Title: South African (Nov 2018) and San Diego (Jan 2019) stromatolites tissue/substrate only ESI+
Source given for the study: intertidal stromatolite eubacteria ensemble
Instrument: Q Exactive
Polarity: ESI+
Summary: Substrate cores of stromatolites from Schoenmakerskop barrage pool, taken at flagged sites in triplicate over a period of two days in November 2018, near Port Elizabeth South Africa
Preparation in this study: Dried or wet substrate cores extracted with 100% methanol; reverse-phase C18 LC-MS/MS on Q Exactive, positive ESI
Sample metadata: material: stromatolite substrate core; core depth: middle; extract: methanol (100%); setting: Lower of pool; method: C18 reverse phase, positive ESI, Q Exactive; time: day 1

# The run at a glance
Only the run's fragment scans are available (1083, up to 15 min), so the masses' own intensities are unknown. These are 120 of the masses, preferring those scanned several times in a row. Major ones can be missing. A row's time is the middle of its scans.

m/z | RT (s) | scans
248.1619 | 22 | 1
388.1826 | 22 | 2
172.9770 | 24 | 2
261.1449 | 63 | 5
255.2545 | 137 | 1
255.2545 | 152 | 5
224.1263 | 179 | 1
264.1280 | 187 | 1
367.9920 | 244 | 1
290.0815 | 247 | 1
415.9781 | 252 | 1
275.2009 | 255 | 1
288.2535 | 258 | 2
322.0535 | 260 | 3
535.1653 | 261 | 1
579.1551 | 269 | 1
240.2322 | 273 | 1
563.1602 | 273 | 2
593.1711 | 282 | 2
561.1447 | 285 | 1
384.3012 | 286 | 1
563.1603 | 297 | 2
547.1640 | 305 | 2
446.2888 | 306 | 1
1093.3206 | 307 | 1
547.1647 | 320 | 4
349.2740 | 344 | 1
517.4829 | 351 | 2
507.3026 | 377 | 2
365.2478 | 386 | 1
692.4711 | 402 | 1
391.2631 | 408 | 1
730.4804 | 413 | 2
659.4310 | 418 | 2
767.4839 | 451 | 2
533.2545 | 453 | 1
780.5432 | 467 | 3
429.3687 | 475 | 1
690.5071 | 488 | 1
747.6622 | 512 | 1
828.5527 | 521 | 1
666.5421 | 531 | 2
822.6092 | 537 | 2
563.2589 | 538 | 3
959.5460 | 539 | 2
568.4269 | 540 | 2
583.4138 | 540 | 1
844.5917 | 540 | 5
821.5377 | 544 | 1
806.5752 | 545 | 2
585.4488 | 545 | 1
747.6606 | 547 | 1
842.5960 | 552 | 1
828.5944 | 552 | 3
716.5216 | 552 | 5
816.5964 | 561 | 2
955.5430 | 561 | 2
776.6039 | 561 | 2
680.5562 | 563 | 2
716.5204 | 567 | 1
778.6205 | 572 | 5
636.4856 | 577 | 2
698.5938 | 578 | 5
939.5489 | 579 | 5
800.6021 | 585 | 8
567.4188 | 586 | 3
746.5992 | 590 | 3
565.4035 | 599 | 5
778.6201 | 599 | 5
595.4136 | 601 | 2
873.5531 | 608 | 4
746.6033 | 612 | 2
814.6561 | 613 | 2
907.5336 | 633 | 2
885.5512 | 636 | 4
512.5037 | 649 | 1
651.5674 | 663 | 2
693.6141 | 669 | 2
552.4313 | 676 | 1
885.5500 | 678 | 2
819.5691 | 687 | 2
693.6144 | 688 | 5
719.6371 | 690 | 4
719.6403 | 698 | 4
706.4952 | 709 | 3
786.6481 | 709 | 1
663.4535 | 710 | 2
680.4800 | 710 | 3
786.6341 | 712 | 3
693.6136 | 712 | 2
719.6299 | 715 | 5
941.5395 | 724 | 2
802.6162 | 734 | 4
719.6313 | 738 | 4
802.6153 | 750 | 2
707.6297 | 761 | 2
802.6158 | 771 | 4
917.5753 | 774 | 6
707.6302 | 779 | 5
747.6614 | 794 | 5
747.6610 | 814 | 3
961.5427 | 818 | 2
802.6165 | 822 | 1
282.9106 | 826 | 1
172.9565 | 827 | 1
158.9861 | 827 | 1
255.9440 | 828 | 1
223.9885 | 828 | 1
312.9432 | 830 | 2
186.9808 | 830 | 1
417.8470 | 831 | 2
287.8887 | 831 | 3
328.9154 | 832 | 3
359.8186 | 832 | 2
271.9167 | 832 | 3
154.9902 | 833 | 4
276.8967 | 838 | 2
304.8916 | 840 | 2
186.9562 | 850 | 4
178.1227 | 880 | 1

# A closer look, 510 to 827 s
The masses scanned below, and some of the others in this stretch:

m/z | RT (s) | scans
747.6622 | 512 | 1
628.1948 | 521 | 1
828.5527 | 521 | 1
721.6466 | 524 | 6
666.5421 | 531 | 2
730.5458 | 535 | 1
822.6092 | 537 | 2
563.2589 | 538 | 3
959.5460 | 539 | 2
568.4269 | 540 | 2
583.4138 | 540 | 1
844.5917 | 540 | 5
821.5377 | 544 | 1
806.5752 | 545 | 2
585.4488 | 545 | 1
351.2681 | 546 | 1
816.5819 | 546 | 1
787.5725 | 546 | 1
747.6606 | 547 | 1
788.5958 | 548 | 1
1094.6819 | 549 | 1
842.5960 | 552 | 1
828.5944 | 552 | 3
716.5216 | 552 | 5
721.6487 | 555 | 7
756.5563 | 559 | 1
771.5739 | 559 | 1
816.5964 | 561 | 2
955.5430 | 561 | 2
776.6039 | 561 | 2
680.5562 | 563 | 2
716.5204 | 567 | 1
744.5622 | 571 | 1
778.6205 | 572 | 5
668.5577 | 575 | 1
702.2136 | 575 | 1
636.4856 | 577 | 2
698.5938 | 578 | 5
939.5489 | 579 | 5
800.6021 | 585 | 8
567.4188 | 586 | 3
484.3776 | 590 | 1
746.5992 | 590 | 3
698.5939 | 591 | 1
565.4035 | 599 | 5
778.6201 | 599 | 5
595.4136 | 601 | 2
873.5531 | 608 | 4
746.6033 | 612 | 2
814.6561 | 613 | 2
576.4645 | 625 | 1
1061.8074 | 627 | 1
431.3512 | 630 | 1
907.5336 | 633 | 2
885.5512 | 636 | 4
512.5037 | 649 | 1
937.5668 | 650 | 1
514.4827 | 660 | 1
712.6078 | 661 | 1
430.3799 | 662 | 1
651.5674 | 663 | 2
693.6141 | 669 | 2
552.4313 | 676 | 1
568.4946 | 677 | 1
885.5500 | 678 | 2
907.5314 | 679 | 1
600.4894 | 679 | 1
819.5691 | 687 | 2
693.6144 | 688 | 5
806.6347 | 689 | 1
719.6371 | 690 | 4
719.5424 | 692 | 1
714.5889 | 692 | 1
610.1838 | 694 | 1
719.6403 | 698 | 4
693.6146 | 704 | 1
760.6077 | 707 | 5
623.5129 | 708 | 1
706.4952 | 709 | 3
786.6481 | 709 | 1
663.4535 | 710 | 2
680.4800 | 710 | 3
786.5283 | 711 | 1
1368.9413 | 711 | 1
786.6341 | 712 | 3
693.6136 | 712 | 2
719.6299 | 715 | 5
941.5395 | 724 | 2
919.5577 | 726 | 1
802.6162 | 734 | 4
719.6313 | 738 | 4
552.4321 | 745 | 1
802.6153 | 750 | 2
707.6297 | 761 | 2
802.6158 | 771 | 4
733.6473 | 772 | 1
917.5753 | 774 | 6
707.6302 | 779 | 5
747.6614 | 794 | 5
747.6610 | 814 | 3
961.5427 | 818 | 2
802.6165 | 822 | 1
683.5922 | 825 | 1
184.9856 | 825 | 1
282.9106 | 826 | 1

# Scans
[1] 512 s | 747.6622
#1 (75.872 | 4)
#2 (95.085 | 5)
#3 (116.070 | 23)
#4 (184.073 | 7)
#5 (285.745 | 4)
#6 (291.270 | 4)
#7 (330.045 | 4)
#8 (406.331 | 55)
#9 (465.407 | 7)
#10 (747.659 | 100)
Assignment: Low-mass fragments fit 116.070 C5H10NO2+, 95.085 C7H11+. Formula candidates: C46H87N2O5+ 0.21.

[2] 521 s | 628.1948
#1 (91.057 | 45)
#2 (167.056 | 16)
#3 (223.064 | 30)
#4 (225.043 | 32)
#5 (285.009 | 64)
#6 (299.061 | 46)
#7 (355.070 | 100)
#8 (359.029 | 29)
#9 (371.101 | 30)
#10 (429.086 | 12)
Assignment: Likely siloxane background ion.

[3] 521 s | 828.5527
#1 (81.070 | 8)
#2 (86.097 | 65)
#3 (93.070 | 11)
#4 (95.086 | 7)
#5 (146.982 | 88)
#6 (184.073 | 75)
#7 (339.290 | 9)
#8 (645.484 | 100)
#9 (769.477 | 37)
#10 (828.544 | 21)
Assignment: Best ion formula, uncertain: C46H80NNaO8P+. Class: Glycerophospholipids.
Peak formulas, by exact mass:
  828.544 C46H80NNaO8P+ (precursor)
  769.477 C43H71NaO8P+ (C3H9N lost)
  339.290 C21H39O3+
  146.982 C2H5NaO4P+
  95.086 C7H11+
  93.070 C7H9+
  86.097 C5H12N+
  81.070 C6H9+

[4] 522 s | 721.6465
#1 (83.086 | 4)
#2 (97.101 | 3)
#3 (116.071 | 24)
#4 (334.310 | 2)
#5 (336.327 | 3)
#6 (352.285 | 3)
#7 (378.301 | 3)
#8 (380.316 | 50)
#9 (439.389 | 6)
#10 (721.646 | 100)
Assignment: Low-mass fragments fit 116.071 C5H10NO2+, 97.101 C7H13+, 83.086 C6H11+. Formula candidates: C44H85N2O5+ 0.36.

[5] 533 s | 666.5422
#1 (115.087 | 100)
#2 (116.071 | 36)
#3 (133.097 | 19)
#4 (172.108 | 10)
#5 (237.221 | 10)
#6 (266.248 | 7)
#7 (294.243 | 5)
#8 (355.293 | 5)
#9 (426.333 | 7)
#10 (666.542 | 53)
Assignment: Best ion formula, uncertain: C38H72N3O6+.
Peak formulas, by exact mass:
  666.542 C38H72N3O6+ (precursor)
  426.333 C23H44N3O4+
  294.243 C18H32NO2+
  266.248 C17H32NO+
  237.221 C16H29O+
  172.108 C7H14N3O2+
  133.097 C5H13N2O2+
  116.071 C5H10NO2+
  115.087 C5H11N2O+

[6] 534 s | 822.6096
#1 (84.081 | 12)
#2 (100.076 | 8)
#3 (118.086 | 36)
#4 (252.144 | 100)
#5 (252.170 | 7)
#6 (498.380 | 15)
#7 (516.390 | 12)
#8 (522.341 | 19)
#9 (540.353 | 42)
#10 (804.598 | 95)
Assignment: Losses from the precursor: H2O to 804.598. Low-mass fragments fit 118.086 C5H12NO2+, 100.076 C5H10NO+, 84.081 C5H10N+.

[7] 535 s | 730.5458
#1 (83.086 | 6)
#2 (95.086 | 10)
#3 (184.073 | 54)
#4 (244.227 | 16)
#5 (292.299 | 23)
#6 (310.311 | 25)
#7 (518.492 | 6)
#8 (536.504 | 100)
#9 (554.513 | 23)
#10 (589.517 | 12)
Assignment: Losses from the precursor: C6H8O6 to 554.513. Low-mass fragments fit 95.086 C7H11+, 83.086 C6H11+.

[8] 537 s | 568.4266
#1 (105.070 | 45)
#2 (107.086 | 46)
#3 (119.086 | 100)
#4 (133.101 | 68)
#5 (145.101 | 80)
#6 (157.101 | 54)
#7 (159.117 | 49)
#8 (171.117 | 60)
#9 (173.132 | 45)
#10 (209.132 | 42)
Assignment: Low-mass fragments fit 173.132 C13H17+, 171.117 C13H15+, 159.117 C12H15+, 157.101 C12H13+, 145.101 C11H13+, 133.101 C10H13+, 119.086 C9H11+, 107.086 C8H11+, 105.070 C8H9+. Formula candidates: C38H54N3O+ 0.16.

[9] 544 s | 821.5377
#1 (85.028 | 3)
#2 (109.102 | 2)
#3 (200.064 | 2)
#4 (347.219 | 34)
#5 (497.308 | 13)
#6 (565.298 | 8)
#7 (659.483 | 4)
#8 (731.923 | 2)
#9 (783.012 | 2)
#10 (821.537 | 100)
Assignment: Losses from the precursor: C6H10O5 to 659.483. Low-mass fragments fit 85.028 C4H5O2+.

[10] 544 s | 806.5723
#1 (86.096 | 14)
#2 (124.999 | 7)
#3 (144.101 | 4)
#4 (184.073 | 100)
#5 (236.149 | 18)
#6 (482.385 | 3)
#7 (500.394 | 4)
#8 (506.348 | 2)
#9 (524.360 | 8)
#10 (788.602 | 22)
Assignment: phosphatidylcholine; PC 38:6; C46H80NO8P; [M+H]+.
Peak formulas, by exact mass:
  236.149 C10H22NO5+
  184.073 C5H15NO4P+
  124.999 C2H6O4P+
  86.096 C5H12N+

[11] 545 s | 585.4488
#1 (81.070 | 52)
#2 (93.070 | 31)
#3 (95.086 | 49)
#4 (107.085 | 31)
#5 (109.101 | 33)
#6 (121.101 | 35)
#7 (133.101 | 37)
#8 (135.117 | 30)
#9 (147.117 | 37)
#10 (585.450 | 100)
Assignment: The ion is C37H61O5+.
Peak formulas, by exact mass:
  585.450 C37H61O5+ (precursor)
  147.117 C11H15+
  135.117 C10H15+
  133.101 C10H13+
  121.101 C9H13+
  109.101 C8H13+
  107.085 C8H11+
  95.086 C7H11+
  93.070 C7H9+
  81.070 C6H9+

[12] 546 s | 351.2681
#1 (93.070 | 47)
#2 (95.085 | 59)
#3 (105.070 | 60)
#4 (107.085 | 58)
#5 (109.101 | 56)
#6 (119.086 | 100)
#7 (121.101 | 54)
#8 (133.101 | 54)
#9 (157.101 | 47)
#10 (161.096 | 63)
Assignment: The ion is C25H35O+. Class: Prenol lipids.
Peak formulas, by exact mass:
  161.096 C11H13O+
  157.101 C12H13+
  133.101 C10H13+
  121.101 C9H13+
  119.086 C9H11+
  109.101 C8H13+
  107.085 C8H11+
  105.070 C8H9+
  95.085 C7H11+
  93.070 C7H9+

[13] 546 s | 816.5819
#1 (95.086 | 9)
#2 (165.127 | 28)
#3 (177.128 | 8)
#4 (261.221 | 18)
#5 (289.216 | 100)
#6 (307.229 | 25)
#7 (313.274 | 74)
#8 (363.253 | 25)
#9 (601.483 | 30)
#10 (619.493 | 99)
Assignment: Low-mass fragments fit 165.127 C11H17O+, 95.086 C7H11+.

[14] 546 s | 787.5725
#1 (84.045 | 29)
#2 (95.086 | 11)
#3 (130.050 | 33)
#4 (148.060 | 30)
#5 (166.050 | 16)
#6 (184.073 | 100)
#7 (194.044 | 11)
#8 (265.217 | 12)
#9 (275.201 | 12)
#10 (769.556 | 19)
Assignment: Low-mass fragments fit 130.050 C5H8NO3+, 95.086 C7H11+, 84.045 C4H6NO+. Often a marker: 84.045 (glutamate or glutamine fragment); isomers are possible.

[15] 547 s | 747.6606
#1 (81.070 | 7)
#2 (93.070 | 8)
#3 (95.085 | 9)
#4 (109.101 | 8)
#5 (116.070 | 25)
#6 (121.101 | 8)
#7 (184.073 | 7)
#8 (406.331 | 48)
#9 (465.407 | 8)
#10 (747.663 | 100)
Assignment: Low-mass fragments fit 121.101 C9H13+, 116.070 C5H10NO2+, 109.101 C8H13+, 95.085 C7H11+, 93.070 C7H9+, 81.070 C6H9+. Formula candidates: C46H87N2O5+ 0.33.

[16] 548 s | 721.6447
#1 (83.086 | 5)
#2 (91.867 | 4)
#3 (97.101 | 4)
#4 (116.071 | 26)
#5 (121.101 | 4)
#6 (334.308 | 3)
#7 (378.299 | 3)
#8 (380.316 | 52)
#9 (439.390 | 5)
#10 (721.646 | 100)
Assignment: Low-mass fragments fit 121.101 C9H13+, 116.071 C5H10NO2+, 97.101 C7H13+, 83.086 C6H11+. Formula candidates: C44H85N2O5+ 0.26.

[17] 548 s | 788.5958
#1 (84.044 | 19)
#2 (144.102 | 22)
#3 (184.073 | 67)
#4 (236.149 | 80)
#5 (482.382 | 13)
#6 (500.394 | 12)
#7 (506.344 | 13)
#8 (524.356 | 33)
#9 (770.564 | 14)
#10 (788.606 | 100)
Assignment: Low-mass fragments fit 84.044 C4H6NO+. Often a marker: 84.044 (glutamate or glutamine fragment); isomers are possible.

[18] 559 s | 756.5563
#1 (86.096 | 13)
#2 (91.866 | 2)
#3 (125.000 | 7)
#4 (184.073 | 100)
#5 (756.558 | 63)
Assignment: [M+H]+ of PC 34:3, C42H78NO8P (rule-based lipid annotation).
Peak formulas, by exact mass:
  756.558 C42H79NO8P+ (precursor)
  184.073 C5H15NO4P+
  125.000 C2H6O4P+
  86.096 C5H12N+

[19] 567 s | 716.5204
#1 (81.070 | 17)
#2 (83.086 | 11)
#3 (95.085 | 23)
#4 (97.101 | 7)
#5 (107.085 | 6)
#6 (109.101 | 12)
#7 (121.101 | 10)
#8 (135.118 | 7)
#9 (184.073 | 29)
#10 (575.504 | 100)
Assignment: The ion is C39H75NO8P+. Class: Glycerophospholipids.
Peak formulas, by exact mass:
  575.504 C37H67O4+
  184.073 C5H15NO4P+
  135.118 C10H15+
  121.101 C9H13+
  109.101 C8H13+
  107.085 C8H11+
  97.101 C7H13+
  95.085 C7H11+
  83.086 C6H11+
  81.070 C6H9+

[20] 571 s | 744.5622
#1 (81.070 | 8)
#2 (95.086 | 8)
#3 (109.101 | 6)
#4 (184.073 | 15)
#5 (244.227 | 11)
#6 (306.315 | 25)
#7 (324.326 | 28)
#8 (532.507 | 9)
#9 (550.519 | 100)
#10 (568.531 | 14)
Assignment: C41H78NO10+; most likely C41H77NO10 as [M+H]+. No structure assigned. Class: Sphingolipids.
Peak formulas, by exact mass:
  568.531 C35H70NO4+
  550.519 C35H68NO3+
  532.507 C35H66NO2+
  324.326 C21H42NO+
  306.315 C21H40N+
  244.227 C14H30NO2+
  109.101 C8H13+
  95.086 C7H11+
  81.070 C6H9+
Structure candidates for C41H77NO10 [M+H]+, most likely first:
  CCCCCCCCCCCCC(O)C(=O)NC(COC1OC(C(=O)O)C(O)C(O)C1O)C(O)CCCCCCCCCC1CC1CCCCCC 0.50
  not listed 0.50

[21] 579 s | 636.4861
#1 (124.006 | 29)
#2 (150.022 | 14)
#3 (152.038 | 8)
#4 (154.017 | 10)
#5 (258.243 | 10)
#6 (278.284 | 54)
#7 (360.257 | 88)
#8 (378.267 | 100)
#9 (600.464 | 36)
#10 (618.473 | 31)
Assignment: C34H70NO7S+; most likely C34H69NO7S as [M+H]+. No structure assigned.
Peak formulas, by exact mass:
  618.473 C34H68NO6S+ (H2O lost)
  600.464 C34H66NO5S+ (2 H2O lost)
  378.267 C19H40NO4S+
  360.257 C19H38NO3S+
  278.284 C19H36N+
  258.243 C15H32NO2+
  154.017 C3H8NO4S+
  152.038 C4H10NO3S+
  150.022 C4H8NO3S+
  124.006 C2H6NO3S+

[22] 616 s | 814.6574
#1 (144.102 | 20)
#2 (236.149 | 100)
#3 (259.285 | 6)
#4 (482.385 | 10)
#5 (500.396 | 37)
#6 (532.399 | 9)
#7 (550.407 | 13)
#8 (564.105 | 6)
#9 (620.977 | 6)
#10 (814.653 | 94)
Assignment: DGTS or DGTA betaine lipid; DGTS 40:5; C50H87NO7; [M+H]+.
Peak formulas, by exact mass:
  814.653 C50H88NO7+ (precursor)
  532.399 C32H54NO5+
  500.396 C28H54NO6+
  482.385 C28H52NO5+
  236.149 C10H22NO5+
  144.102 C7H14NO2+

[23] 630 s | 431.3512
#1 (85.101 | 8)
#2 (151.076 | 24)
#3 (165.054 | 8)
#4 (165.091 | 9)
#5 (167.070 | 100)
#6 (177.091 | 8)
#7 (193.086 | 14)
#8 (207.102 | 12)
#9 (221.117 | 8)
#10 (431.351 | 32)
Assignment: The ion is C28H47O3+. Class: Prenol lipids.
Peak formulas, by exact mass:
  431.351 C28H47O3+ (precursor)
  221.117 C13H17O3+
  207.102 C12H15O3+
  193.086 C11H13O3+
  177.091 C11H13O2+
  167.070 C9H11O3+
  165.091 C10H13O2+
  165.054 C9H9O3+
  151.076 C9H11O2+
  85.101 C6H13+

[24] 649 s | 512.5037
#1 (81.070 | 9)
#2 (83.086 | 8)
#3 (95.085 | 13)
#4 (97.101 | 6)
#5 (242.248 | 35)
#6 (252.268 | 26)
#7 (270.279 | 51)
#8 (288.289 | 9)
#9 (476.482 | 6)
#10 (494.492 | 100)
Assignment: C32H66NO3+; most likely C32H65NO3 as [M+H]+. No structure assigned. Class: Sphingolipids.
Peak formulas, by exact mass:
  494.492 C32H64NO2+ (H2O lost)
  476.482 C32H62NO+ (2 H2O lost)
  288.289 C17H38NO2+
  270.279 C17H36NO+
  252.268 C17H34N+
  242.248 C15H32NO+
  97.101 C7H13+
  95.085 C7H11+
  83.086 C6H11+
  81.070 C6H9+

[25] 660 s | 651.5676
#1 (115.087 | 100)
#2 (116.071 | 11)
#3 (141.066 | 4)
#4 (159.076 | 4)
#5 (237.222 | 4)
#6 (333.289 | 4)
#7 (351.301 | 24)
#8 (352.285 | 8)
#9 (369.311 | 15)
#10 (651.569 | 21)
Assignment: C39H75N2O5+; most likely C39H74N2O5 as [M+H]+. No structure assigned. Class: Carboxylic acids and derivatives.
Peak formulas, by exact mass:
  651.569 C39H75N2O5+ (precursor)
  369.311 C21H41N2O3+
  352.285 C21H38NO3+
  351.301 C21H39N2O2+
  333.289 C21H37N2O+
  237.222 C16H29O+
  116.071 C5H10NO2+
  115.087 C5H11N2O+
Structure candidates for C39H74N2O5 [M+H]+, most likely first:
  CCCCCCCCC=CCCCCCCCC(=O)OC(CCCCCCCCCCCCC)CC(=O)NC(CCCN)C(=O)O (in silico) 0.09
  CCCCCCCCC=CCCCCCCCC(=O)OC(CCCCCCCC)CCCCCCC(=O)NC(CCCN)C(=O)O 0.07
  not listed 0.84

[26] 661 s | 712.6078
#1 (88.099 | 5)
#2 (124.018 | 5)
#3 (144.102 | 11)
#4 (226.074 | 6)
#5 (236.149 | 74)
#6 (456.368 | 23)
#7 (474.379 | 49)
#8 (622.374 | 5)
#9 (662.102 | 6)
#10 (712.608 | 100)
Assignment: DGTS or DGTA betaine lipid; DGTS 32:0; C42H81NO7; [M+H]+.
Peak formulas, by exact mass:
  712.608 C42H82NO7+ (precursor)
  474.379 C26H52NO6+
  456.368 C26H50NO5+
  236.149 C10H22NO5+
  144.102 C7H14NO2+

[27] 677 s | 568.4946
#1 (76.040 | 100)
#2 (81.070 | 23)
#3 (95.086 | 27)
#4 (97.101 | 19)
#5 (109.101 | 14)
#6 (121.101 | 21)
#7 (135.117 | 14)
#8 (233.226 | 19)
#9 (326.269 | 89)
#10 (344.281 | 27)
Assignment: The ion is C34H66NO5+. Class: Carboxylic acids and derivatives.
Peak formulas, by exact mass:
  344.281 C19H38NO4+
  326.269 C19H36NO3+
  233.226 C17H29+
  135.117 C10H15+
  121.101 C9H13+
  109.101 C8H13+
  97.101 C7H13+
  95.086 C7H11+
  81.070 C6H9+
  76.040 C2H6NO2+

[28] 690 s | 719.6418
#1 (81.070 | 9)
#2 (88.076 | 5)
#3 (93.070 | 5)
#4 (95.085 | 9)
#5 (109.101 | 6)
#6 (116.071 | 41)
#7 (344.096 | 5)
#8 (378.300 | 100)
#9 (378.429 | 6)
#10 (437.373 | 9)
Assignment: Low-mass fragments fit 116.071 C5H10NO2+, 109.101 C8H13+, 95.085 C7H11+, 93.070 C7H9+, 88.076 C4H10NO+, 81.070 C6H9+. Formula candidates: C41H88N2O5P+ 0.09.

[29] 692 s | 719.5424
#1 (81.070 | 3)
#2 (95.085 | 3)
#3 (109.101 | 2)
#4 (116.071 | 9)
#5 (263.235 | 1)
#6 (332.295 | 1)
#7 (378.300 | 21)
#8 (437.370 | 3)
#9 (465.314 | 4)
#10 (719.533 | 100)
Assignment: Low-mass fragments fit 116.071 C5H10NO2+, 109.101 C8H13+, 95.085 C7H11+, 81.070 C6H9+.

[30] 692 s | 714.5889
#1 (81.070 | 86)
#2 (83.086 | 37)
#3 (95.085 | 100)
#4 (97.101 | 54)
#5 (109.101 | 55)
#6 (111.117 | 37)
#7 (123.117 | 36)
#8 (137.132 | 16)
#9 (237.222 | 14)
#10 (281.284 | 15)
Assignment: Tentatively 2,3-diacetyloxypropyl 12-hexadecanoyloxyoctadecanoate, CCCCCCCCCCCCCCCC(=O)OC(CCCCCC)CCCCCCCCCCC(=O)OCC(COC(C)=O)OC(C)=O or a related isomer (C41H76O8, [M+NH4]+).
Peak formulas, by exact mass:
  281.284 C19H37O+
  237.222 C16H29O+
  137.132 C10H17+
  123.117 C9H15+
  111.117 C8H15+
  109.101 C8H13+
  97.101 C7H13+
  95.085 C7H11+
  83.086 C6H11+
  81.070 C6H9+

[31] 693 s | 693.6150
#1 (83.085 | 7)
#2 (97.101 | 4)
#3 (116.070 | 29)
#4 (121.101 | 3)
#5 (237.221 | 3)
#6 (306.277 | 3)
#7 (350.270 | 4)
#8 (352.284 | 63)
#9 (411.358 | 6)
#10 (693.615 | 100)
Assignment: Low-mass fragments fit 121.101 C9H13+, 116.070 C5H10NO2+, 97.101 C7H13+, 83.085 C6H11+. Formula candidates: C42H81N2O5+ 0.49.

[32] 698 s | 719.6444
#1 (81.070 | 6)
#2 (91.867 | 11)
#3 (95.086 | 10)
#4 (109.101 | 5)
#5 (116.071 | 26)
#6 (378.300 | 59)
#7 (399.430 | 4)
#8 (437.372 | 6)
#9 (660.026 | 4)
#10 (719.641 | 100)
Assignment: Low-mass fragments fit 116.071 C5H10NO2+, 109.101 C8H13+, 95.086 C7H11+, 81.070 C6H9+.

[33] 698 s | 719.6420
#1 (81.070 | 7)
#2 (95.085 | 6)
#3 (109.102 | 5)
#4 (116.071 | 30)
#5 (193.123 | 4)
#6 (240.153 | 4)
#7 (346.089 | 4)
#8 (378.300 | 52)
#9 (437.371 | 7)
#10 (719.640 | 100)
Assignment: Low-mass fragments fit 116.071 C5H10NO2+, 109.102 C8H13+, 95.085 C7H11+, 81.070 C6H9+.

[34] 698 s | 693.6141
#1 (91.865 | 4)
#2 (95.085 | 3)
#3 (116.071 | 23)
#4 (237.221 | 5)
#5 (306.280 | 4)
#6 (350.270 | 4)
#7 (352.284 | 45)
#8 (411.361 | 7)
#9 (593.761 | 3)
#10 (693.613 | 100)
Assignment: Formula candidates: C42H81N2O5+ 0.77. Assuming C42H81N2O5+: fragments: 352.284 C21H38NO3+, 350.270 C21H36NO3+, 306.280 C20H36NO+, 237.221 C16H29O+, 116.071 C5H10NO2+, 95.085 C7H11+.

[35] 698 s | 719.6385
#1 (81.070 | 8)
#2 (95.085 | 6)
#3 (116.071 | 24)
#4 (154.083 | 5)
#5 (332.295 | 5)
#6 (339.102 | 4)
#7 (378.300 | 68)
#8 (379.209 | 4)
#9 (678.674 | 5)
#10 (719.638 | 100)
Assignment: Low-mass fragments fit 116.071 C5H10NO2+, 95.085 C7H11+, 81.070 C6H9+.

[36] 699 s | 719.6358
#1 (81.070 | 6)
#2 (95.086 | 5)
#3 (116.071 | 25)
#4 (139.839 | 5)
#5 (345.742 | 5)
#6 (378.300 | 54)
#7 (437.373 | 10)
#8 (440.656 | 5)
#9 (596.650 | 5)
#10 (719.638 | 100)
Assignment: Low-mass fragments fit 116.071 C5H10NO2+, 95.086 C7H11+, 81.070 C6H9+.

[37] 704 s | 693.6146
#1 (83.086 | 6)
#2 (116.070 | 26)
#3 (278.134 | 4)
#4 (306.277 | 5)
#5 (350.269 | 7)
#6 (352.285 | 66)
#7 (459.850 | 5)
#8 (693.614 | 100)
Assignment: Low-mass fragments fit 116.070 C5H10NO2+, 83.086 C6H11+.

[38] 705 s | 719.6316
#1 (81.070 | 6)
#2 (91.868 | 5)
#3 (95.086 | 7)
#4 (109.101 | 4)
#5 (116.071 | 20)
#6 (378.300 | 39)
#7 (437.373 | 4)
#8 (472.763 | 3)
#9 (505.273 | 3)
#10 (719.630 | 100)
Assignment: Best ion formula, uncertain: C44H83N2O5+.
Peak formulas, by exact mass:
  719.630 C44H83N2O5+ (precursor)
  437.373 C26H49N2O3+
  378.300 C23H40NO3+
  116.071 C5H10NO2+
  109.101 C8H13+
  95.086 C7H11+
  81.070 C6H9+

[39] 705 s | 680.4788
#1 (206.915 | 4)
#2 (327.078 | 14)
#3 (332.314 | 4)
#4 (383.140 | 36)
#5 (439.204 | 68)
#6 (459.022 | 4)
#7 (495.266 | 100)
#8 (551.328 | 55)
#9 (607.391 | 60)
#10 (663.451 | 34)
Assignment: Likely Tris(2,4-di-tert-butylphenyl)phosphate, CC(C)(C)c1ccc(OP(=O)(Oc2ccc(C(C)(C)C)cc2C(C)(C)C)Oc2ccc(C(C)(C)C)cc2C(C)(C)C)c(C(C)(C)C)c1 (C42H63O4P, [M+NH4]+). Class: Organic phosphoric acids and derivatives.
Peak formulas, by exact mass:
  663.451 C42H64O4P+ (NH3 lost)
  607.391 C38H56O4P+ (C4H11N lost)
  551.328 C34H48O4P+
  495.266 C30H40O4P+
  439.204 C26H32O4P+
  383.140 C22H24O4P+
  327.078 C18H16O4P+
Structure candidates for C42H63O4P [M+NH4]+, most likely first:
  Tris(2,4-di-tert-butylphenyl)phosphate, CC(C)(C)c1ccc(OP(=O)(Oc2ccc(C(C)(C)C)cc2C(C)(C)C)Oc2ccc(C(C)(C)C)cc2C(C)(C)C)c(C(C)(C)C)c1 0.84
  not listed 0.16

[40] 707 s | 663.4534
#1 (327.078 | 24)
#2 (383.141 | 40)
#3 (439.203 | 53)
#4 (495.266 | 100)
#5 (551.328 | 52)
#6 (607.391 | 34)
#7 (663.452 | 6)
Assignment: Comes out with scan 39, and the two masses fit one molecule, C42H63O4P, as [M+NH4]+ there and [M+H]+ here. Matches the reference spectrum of Tris(2,4-di-tert-butylphenyl)phosphate. Formula C42H63O4P, ion [M+H]+, structure c1cc(OP(=O)(Oc2ccc(C(C)(C)C)cc2C(C)(C)C)Oc2ccc(C(C)(C)C)cc2C(C)(C)C)c(C(C)(C)C)cc1C(C)(C)C. (Organic phosphoric acids and derivatives).
Peak formulas, by exact mass:
  663.452 C42H64O4P+ (precursor)
  607.391 C38H56O4P+ (C4H8 lost)
  551.328 C34H48O4P+
  495.266 C30H40O4P+
  439.203 C26H32O4P+
  383.141 C22H24O4P+

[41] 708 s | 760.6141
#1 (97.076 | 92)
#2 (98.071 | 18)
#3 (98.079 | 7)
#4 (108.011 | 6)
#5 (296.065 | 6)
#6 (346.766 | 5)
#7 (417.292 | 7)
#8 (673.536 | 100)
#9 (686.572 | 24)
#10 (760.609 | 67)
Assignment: Best ion formula, uncertain: C43H85NO7P+. The selected precursor is its M+2 isotope peak.

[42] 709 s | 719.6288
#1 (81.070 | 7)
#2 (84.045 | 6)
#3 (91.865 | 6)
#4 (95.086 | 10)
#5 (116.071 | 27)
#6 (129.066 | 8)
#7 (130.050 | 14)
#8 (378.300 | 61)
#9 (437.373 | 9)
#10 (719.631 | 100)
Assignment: Formula candidates: C44H83N2O5+ 0.57. Assuming C44H83N2O5+: peaks explained: 437.373 C26H49N2O3+, 378.300 C23H40NO3+, 130.050 C5H8NO3+, 129.066 C5H9N2O2+, 116.071 C5H10NO2+, 95.086 C7H11+, 84.045 C4H6NO+, 81.070 C6H9+.

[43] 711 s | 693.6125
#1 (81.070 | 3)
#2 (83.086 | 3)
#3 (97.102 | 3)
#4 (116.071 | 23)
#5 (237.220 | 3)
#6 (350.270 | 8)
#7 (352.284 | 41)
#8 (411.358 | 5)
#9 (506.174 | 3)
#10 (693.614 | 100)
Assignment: Low-mass fragments fit 116.071 C5H10NO2+, 97.102 C7H13+, 83.086 C6H11+, 81.070 C6H9+. Formula candidates: C42H81N2O5+ 0.36.

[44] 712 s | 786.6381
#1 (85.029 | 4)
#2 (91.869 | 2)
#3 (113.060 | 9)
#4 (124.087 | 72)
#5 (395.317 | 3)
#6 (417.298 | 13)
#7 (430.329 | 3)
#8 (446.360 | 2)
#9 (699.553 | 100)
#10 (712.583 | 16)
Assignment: Low-mass fragments fit 124.087 C6H10N3+, 113.060 C6H9O2+.

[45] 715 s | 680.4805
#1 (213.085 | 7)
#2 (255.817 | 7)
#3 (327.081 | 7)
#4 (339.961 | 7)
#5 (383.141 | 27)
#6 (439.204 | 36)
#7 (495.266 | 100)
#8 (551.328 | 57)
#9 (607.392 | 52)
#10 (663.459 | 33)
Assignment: Likely Tris(2,4-di-tert-butylphenyl)phosphate, CC(C)(C)c1ccc(OP(=O)(Oc2ccc(C(C)(C)C)cc2C(C)(C)C)Oc2ccc(C(C)(C)C)cc2C(C)(C)C)c(C(C)(C)C)c1 (C42H63O4P, [M+NH4]+). Class: Organic phosphoric acids and derivatives.
Peak formulas, by exact mass:
  607.392 C38H56O4P+ (C4H11N lost)
  551.328 C34H48O4P+
  495.266 C30H40O4P+
  439.204 C26H32O4P+
  383.141 C22H24O4P+
Structure candidates for C42H63O4P [M+NH4]+, most likely first:
  Tris(2,4-di-tert-butylphenyl)phosphate, CC(C)(C)c1ccc(OP(=O)(Oc2ccc(C(C)(C)C)cc2C(C)(C)C)Oc2ccc(C(C)(C)C)cc2C(C)(C)C)c(C(C)(C)C)c1 0.83
  not listed 0.17

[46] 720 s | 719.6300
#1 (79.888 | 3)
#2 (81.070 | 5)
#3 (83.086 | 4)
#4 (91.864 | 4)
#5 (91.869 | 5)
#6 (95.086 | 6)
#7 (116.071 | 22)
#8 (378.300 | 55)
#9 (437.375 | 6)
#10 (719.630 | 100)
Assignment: Formula candidates: C44H83N2O5+ 0.58. Assuming C44H83N2O5+: fragments: 437.375 C26H49N2O3+, 378.300 C23H40NO3+, 116.071 C5H10NO2+, 95.086 C7H11+, 83.086 C6H11+, 81.070 C6H9+.

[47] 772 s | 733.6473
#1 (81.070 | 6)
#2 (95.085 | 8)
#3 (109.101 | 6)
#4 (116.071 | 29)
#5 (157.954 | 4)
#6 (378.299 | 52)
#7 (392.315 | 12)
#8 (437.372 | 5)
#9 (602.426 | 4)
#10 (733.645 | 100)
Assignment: Low-mass fragments fit 116.071 C5H10NO2+, 109.101 C8H13+, 95.085 C7H11+, 81.070 C6H9+. Formula candidates: C45H85N2O5+ 0.25.

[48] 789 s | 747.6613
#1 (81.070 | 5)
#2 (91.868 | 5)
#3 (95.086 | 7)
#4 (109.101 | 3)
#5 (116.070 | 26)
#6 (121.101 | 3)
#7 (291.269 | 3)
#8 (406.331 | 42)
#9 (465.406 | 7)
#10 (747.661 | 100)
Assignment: Low-mass fragments fit 121.101 C9H13+, 116.070 C5H10NO2+, 109.101 C8H13+, 95.086 C7H11+, 81.070 C6H9+. Formula candidates: C46H87N2O5+ 0.28.

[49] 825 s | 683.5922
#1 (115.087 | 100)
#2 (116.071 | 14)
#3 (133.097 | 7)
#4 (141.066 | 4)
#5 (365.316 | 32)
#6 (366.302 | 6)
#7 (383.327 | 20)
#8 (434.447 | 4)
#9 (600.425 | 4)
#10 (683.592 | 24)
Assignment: C40H79N2O6+; most likely C40H78N2O6 as [M+H]+. No structure assigned. Class: Carboxylic acids and derivatives.
Peak formulas, by exact mass:
  683.592 C40H79N2O6+ (precursor)
  383.327 C22H43N2O3+
  366.302 C22H40NO3+
  365.316 C22H41N2O2+
  133.097 C5H13N2O2+
  116.071 C5H10NO2+
  115.087 C5H11N2O+

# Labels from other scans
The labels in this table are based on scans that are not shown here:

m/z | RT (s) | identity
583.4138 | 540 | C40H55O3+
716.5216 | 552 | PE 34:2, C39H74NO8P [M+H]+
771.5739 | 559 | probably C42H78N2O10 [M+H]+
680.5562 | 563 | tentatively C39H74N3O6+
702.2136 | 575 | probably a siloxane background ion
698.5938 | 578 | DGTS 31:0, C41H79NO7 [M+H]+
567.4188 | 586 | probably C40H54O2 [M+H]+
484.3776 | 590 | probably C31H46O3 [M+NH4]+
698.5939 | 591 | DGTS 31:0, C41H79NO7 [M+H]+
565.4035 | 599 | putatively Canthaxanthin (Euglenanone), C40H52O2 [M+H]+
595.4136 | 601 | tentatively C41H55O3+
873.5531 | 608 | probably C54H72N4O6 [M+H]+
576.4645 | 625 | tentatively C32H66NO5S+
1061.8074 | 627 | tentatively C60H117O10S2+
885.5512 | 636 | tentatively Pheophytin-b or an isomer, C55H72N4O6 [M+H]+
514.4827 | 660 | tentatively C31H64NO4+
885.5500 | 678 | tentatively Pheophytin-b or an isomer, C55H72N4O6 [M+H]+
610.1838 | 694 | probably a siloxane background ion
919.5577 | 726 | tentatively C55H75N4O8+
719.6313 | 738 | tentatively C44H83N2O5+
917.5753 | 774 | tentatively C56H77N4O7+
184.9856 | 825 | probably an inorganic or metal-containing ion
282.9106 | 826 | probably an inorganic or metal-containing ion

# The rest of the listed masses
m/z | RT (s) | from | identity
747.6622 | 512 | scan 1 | unlabelled
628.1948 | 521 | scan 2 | probably a siloxane background ion
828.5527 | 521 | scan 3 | tentatively C46H80NNaO8P+
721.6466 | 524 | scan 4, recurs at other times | unlabelled (perhaps background, or a peak's tail)
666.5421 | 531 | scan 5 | tentatively C38H72N3O6+
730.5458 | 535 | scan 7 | unlabelled
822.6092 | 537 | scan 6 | unlabelled
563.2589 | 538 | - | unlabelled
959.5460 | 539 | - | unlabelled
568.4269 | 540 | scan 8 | unlabelled
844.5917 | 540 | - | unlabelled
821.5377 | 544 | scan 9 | unlabelled
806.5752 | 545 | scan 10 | PC 38:6, C46H80NO8P [M+H]+
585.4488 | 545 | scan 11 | C37H61O5+
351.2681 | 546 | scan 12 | C25H35O+
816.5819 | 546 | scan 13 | unlabelled
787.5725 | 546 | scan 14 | unlabelled
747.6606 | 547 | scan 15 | unlabelled
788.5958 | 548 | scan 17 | unlabelled
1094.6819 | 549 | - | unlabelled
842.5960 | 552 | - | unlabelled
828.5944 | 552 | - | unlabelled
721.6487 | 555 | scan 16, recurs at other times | unlabelled (perhaps background, or a peak's tail)
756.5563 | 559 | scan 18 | PC 34:3, C42H78NO8P [M+H]+
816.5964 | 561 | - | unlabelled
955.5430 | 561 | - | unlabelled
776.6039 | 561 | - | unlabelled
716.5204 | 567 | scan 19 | C39H75NO8P+
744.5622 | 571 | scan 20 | probably C41H77NO10 [M+H]+
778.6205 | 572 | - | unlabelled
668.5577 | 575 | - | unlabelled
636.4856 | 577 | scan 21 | probably C34H69NO7S [M+H]+
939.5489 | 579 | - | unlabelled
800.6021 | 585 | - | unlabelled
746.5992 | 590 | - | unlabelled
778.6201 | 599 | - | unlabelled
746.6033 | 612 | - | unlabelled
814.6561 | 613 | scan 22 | DGTS 40:5, C50H87NO7 [M+H]+
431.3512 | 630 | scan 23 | C28H47O3+
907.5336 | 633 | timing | probably [M+Na]+ of the molecule that gives 885.5512 (tentatively Pheophytin-b or an isomer)
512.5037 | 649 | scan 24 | probably C32H65NO3 [M+H]+
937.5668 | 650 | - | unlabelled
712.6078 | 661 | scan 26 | DGTS 32:0, C42H81NO7 [M+H]+
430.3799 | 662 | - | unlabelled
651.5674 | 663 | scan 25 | probably C39H74N2O5 [M+H]+
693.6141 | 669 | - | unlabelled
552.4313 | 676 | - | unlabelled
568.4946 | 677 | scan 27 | C34H66NO5+
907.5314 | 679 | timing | probably [M+Na]+ of the molecule that gives 885.5500 (tentatively Pheophytin-b or an isomer)
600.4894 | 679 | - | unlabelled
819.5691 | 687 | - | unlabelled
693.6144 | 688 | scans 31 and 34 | unlabelled
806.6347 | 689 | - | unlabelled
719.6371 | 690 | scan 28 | unlabelled
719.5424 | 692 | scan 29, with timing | probably [M+Na]+ of the molecule that gives 714.5889 (C41H76O8)
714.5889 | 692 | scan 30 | tentatively 2,3-diacetyloxypropyl 12-hexadecanoyloxyoctadecanoate or an isomer, C41H76O8 [M+NH4]+
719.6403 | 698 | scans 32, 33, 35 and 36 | unlabelled
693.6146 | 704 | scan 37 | unlabelled
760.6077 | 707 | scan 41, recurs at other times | perhaps an isotope peak of C43H85NO7P+ (perhaps background, or a peak's tail)
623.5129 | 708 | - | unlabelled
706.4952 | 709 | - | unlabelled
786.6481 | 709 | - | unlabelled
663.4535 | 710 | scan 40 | putatively Tris(2,4-di-tert-butylphenyl)phosphate, C42H63O4P [M+H]+, usually a lab contaminant
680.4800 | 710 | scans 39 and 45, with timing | probably [M+NH4]+ of the molecule that gives 663.4535 (putatively Tris(2,4-di-tert-butylphenyl)phosphate), usually a lab contaminant
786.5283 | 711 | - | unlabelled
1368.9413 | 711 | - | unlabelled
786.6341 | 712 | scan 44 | unlabelled
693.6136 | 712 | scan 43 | unlabelled
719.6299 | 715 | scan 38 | tentatively C44H83N2O5+
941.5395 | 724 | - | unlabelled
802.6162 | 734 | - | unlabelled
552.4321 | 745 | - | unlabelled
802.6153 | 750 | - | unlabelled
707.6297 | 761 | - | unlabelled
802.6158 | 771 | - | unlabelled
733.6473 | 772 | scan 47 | unlabelled
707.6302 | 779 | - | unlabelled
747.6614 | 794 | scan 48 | unlabelled
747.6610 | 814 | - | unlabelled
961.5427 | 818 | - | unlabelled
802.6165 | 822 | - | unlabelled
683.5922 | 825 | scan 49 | probably C40H78N2O6 [M+H]+

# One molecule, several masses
- At 636 s, 2 masses probably come from one molecule, tentatively Pheophytin-b or an isomer (C55H72N4O6): 885.5512 [M+H]+ and 907.5336 [M+Na]+.
- At 678 s, 2 masses probably come from one molecule, tentatively Pheophytin-b or an isomer (C55H72N4O6): 885.5500 [M+H]+ and 907.5314 [M+Na]+.
- At 692 s, 2 masses probably come from one molecule, tentatively 2,3-diacetyloxypropyl 12-hexadecanoyloxyoctadecanoate or an isomer (C41H76O8): 714.5889 [M+NH4]+ and 719.5424 [M+Na]+.
- At 710 s, 2 masses probably come from one molecule, putatively Tris(2,4-di-tert-butylphenyl)phosphate (C42H63O4P), usually a lab contaminant: 663.4535 [M+H]+ and 680.4800 [M+NH4]+.